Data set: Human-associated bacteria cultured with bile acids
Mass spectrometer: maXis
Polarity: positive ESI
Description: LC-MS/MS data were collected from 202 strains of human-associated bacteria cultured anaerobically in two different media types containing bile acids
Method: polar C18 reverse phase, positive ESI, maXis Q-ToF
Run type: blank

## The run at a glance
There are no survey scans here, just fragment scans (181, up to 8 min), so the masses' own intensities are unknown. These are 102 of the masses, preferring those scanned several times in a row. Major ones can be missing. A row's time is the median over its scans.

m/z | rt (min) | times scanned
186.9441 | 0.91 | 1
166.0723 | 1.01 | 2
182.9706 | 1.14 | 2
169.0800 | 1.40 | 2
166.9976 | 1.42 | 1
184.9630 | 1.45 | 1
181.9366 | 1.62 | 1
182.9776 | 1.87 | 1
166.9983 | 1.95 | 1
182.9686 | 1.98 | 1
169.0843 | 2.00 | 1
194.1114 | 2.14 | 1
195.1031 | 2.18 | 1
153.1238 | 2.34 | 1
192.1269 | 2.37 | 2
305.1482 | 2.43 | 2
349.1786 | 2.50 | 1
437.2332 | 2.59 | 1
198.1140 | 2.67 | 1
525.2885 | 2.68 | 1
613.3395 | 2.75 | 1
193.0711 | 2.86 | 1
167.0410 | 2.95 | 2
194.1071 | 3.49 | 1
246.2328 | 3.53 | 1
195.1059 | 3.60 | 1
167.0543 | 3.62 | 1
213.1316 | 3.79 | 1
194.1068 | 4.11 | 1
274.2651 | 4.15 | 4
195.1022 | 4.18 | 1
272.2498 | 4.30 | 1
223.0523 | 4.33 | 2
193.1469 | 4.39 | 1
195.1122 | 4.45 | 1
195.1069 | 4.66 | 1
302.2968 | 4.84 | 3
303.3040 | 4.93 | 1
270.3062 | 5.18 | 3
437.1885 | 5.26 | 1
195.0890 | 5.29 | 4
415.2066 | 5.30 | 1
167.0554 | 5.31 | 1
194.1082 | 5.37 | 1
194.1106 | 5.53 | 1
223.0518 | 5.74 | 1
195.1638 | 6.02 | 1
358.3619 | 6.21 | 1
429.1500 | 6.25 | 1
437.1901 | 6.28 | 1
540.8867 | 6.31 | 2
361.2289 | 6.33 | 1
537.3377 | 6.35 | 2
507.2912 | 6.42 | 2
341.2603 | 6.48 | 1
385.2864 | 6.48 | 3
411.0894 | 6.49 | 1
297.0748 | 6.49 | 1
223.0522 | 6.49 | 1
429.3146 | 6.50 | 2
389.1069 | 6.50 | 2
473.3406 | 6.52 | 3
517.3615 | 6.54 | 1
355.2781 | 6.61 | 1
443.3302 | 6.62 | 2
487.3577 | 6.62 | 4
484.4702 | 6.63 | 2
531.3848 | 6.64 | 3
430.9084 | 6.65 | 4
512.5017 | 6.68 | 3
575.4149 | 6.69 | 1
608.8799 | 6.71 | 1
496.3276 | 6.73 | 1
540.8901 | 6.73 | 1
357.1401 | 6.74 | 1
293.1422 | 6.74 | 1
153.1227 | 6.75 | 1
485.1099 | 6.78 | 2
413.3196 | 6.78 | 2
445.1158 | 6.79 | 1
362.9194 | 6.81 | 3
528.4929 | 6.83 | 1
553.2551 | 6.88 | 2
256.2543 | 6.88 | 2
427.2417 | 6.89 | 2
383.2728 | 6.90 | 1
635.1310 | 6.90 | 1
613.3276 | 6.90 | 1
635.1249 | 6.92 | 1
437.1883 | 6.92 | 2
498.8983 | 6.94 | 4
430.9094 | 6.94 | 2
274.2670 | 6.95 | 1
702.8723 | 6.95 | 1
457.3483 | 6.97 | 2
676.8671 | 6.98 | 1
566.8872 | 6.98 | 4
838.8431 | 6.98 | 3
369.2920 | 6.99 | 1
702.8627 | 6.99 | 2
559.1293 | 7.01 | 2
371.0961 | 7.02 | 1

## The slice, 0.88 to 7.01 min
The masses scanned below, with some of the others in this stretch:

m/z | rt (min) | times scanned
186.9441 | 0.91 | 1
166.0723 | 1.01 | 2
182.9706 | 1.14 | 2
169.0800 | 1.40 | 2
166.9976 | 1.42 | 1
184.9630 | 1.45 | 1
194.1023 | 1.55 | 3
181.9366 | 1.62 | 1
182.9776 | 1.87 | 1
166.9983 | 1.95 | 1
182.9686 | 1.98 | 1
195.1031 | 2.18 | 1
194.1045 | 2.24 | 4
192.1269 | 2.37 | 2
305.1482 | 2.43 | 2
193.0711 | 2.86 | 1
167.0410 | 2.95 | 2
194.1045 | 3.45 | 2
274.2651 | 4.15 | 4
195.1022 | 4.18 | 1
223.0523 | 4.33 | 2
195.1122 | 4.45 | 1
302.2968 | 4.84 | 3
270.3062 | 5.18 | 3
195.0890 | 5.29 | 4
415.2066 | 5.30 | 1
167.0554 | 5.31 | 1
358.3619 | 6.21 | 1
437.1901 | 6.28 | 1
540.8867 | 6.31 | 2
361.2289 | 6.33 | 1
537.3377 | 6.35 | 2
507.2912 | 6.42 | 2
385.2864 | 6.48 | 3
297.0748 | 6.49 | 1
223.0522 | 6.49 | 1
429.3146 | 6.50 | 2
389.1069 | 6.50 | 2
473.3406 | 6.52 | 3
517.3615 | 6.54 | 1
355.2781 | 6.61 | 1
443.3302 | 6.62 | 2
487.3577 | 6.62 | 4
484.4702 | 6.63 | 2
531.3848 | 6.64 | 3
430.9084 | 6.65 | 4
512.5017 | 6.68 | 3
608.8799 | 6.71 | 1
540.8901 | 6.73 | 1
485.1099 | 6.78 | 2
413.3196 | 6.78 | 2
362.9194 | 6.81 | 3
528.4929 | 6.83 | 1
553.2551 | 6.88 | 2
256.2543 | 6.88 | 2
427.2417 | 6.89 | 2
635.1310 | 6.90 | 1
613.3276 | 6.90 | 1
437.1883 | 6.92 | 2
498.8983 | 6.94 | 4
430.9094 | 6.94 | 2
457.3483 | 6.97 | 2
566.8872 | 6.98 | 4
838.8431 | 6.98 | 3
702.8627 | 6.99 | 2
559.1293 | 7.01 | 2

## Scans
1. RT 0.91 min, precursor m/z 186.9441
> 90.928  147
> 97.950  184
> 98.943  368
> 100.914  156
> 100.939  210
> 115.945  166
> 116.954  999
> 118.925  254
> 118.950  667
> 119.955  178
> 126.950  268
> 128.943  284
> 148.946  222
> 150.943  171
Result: Reads as inorganic or metal-containing ion. (p = 0.65)

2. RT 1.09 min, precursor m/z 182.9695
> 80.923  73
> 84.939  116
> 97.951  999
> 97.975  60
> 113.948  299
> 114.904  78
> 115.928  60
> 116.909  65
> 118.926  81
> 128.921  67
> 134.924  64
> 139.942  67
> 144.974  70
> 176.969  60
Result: Reads as inorganic or metal-containing ion. (p = 0.65)

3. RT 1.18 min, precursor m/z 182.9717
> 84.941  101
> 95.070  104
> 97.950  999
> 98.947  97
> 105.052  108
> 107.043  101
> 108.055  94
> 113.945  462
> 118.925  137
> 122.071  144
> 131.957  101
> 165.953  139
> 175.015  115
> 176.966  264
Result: Reads as inorganic or metal-containing ion. (p = 0.65)

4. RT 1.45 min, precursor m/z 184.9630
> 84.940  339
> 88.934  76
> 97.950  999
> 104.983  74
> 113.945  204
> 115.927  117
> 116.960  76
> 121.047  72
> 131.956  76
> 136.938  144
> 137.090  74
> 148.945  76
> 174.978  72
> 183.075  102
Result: Reads as inorganic or metal-containing ion. (p = 0.65)

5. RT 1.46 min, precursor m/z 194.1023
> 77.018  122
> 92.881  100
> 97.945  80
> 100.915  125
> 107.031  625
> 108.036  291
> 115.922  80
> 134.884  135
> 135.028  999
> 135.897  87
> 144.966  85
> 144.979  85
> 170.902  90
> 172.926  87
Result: Ion formula probably C7H16NO5+. Much of the strong signal is not assigned to this ion.

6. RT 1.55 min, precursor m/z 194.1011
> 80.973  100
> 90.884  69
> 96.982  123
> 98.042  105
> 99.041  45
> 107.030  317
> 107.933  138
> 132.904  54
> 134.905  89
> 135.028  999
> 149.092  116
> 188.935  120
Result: Precursor loses C3H9N to 135.028. No formula scored well. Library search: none.

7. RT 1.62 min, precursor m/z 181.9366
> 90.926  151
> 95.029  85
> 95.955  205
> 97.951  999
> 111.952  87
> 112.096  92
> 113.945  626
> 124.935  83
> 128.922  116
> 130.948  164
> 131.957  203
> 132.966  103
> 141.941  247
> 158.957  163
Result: Reads as inorganic or metal-containing ion. (p = 0.65)

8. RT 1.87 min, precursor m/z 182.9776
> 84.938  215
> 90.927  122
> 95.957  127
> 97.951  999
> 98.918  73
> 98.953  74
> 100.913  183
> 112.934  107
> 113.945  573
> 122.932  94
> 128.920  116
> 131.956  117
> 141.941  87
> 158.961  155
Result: Reads as inorganic or metal-containing ion. (p = 0.65)

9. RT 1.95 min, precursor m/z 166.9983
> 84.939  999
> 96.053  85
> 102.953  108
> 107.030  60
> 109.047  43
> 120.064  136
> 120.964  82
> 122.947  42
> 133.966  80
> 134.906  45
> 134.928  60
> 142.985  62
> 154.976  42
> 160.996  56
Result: Reads as inorganic or metal-containing ion. (p = 0.65)

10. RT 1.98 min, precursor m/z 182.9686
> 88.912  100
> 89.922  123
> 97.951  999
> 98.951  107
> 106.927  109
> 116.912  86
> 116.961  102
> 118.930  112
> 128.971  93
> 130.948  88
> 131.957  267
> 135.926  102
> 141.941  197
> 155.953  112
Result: Reads as inorganic or metal-containing ion. (p = 0.65)

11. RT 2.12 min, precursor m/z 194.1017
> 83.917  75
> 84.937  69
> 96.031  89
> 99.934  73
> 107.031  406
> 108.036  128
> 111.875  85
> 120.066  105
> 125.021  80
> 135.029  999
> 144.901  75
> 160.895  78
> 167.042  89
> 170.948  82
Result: Precursor loses C3H9N to 135.029. No formula scored well. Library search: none.

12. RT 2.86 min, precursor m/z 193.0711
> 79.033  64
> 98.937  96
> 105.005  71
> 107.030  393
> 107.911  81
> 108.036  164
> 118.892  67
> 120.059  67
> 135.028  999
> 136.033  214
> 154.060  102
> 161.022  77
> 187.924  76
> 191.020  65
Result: Ion formula probably C7H13O6+. (p = 0.70).
Fragment ions: 135.028 = C4H7O5+ (loss of C3H6O)

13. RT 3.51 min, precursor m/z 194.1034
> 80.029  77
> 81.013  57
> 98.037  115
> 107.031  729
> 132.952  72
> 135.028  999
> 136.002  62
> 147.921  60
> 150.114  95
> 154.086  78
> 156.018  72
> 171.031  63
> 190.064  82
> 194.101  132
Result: Ion formula probably C8H12N5O+. A better scan would help confirm this. Much of the strong signal is not assigned to this ion.

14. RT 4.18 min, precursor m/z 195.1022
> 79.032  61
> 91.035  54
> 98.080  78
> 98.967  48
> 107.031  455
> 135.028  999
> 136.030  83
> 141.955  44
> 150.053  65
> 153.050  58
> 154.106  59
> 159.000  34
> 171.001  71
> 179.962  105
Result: The ion is C11H15O3+. A better scan would help confirm this. Much of the strong signal is not assigned to this ion.

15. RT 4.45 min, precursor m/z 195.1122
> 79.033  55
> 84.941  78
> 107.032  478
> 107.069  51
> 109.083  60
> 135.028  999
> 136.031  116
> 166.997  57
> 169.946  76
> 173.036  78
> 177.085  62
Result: Ion formula probably C10H15N2O2+. A better scan would help confirm this. Much of the strong signal is not assigned to this ion.

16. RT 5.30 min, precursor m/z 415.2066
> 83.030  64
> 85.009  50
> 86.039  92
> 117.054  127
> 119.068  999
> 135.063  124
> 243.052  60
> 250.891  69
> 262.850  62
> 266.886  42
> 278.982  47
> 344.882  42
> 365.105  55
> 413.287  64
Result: Ion formula probably C22H32NaO6+. A better scan would help confirm this.

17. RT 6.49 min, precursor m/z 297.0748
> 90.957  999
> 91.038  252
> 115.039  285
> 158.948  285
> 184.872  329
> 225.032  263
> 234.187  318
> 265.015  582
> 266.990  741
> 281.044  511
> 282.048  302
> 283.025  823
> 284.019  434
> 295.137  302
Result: No formula scored well. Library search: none.

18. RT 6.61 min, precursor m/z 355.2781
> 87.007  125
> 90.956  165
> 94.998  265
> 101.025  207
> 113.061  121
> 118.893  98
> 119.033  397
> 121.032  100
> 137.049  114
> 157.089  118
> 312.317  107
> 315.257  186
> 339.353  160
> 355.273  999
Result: No formula scored well. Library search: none.

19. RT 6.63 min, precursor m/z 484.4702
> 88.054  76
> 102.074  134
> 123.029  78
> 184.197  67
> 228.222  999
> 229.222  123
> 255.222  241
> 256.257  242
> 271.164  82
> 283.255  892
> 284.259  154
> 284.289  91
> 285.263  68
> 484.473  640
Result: Ion formula probably C30H62NO3+. A better scan would help confirm this. Much of the strong signal is not assigned to this ion.

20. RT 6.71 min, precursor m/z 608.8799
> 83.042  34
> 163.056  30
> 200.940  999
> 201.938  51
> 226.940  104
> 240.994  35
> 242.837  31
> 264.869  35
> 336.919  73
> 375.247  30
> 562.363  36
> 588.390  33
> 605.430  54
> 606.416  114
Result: Reads as salt cluster ion (C7H9N2O18Na7K+). A better scan would help confirm this. (p = 0.77)

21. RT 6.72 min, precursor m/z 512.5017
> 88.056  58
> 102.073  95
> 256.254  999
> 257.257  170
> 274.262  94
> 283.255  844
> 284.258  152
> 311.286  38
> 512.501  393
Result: Ion formula probably C32H66NO3+. A better scan would help confirm this. Much of the strong signal is not assigned to this ion.

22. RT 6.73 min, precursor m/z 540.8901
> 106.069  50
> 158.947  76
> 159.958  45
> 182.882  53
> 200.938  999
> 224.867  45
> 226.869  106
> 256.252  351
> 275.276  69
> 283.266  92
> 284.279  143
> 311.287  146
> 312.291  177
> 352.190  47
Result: Reads as inorganic or metal-containing ion. A better scan would help confirm this. (p = 0.71)

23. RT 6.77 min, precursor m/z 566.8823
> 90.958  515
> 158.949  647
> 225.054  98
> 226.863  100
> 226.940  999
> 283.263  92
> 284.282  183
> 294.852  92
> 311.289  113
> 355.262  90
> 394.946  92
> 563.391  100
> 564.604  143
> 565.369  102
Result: Reads as inorganic or metal-containing ion. A better scan would help confirm this. (p = 0.62)

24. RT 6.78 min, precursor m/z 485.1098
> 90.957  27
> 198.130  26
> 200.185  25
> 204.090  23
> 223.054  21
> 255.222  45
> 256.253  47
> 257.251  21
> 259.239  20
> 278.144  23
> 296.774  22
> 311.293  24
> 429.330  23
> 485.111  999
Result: Ion formula probably C23H21F3N2NaO3S+. This ion alone may not settle the call.

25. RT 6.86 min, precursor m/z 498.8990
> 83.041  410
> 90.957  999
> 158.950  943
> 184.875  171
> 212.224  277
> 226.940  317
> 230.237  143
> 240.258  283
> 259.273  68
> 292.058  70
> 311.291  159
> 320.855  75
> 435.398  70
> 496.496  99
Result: Reads as salt cluster ion. (p = 0.80)

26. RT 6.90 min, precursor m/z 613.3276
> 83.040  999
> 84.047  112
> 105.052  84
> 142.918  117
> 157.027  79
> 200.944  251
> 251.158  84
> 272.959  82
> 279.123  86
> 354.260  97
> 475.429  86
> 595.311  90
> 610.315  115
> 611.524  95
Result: Ion formula probably C34H37N12+. A better scan would help confirm this. Much of the strong signal is not assigned to this ion.

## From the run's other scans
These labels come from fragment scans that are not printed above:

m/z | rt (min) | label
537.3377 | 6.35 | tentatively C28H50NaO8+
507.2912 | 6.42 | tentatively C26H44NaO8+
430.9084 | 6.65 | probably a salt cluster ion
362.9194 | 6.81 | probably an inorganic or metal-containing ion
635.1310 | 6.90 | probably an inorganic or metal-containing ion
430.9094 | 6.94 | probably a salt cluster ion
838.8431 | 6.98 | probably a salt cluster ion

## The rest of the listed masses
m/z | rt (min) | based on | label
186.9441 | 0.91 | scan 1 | probably an inorganic or metal-containing ion
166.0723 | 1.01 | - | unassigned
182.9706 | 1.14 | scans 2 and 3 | probably an inorganic or metal-containing ion
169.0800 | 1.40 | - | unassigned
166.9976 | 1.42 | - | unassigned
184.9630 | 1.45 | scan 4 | probably an inorganic or metal-containing ion
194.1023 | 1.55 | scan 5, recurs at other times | tentatively C7H16NO5+ (the spectrum may be mixed) (perhaps background, or a peak's tail)
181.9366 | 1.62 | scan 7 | probably an inorganic or metal-containing ion
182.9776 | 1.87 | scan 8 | probably an inorganic or metal-containing ion
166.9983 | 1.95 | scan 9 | probably an inorganic or metal-containing ion
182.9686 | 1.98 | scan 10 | probably an inorganic or metal-containing ion
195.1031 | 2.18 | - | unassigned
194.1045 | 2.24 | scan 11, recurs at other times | unassigned (perhaps background, or a peak's tail)
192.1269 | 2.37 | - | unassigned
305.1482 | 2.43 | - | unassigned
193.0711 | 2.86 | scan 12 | tentatively C7H13O6+
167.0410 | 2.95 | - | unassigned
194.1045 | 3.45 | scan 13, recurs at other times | tentatively C8H12N5O+ (the spectrum may be mixed) (perhaps background, or a peak's tail)
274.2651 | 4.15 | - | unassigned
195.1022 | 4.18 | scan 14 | probably C11H15O3+ (the spectrum may be mixed)
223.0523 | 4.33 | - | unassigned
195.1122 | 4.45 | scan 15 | tentatively C10H15N2O2+ (the spectrum may be mixed)
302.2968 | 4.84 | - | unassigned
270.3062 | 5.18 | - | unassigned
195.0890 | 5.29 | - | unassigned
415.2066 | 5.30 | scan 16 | tentatively C22H32NaO6+
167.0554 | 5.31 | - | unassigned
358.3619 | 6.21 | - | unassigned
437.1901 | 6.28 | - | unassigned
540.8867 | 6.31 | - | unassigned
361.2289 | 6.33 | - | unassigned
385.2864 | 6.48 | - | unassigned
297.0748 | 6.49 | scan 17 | unassigned
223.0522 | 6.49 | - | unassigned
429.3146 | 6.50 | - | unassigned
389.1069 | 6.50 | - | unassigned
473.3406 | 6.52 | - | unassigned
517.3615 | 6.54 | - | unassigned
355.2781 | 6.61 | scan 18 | unassigned
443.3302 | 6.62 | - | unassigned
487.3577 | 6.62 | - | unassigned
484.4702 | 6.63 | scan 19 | tentatively C30H62NO3+ (the spectrum may be mixed)
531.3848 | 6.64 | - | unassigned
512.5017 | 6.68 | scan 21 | tentatively C32H66NO3+ (the spectrum may be mixed)
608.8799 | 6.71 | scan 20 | probably a salt cluster ion
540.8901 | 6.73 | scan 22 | probably an inorganic or metal-containing ion
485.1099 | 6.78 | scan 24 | tentatively C23H21F3N2NaO3S+
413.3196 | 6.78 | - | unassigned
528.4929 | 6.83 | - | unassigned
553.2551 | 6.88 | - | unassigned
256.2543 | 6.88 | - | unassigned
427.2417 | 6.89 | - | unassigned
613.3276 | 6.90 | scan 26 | tentatively C34H37N12+ (the spectrum may be mixed)
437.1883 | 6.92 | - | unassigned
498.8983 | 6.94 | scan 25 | probably a salt cluster ion
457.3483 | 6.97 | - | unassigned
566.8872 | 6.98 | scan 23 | probably an inorganic or metal-containing ion
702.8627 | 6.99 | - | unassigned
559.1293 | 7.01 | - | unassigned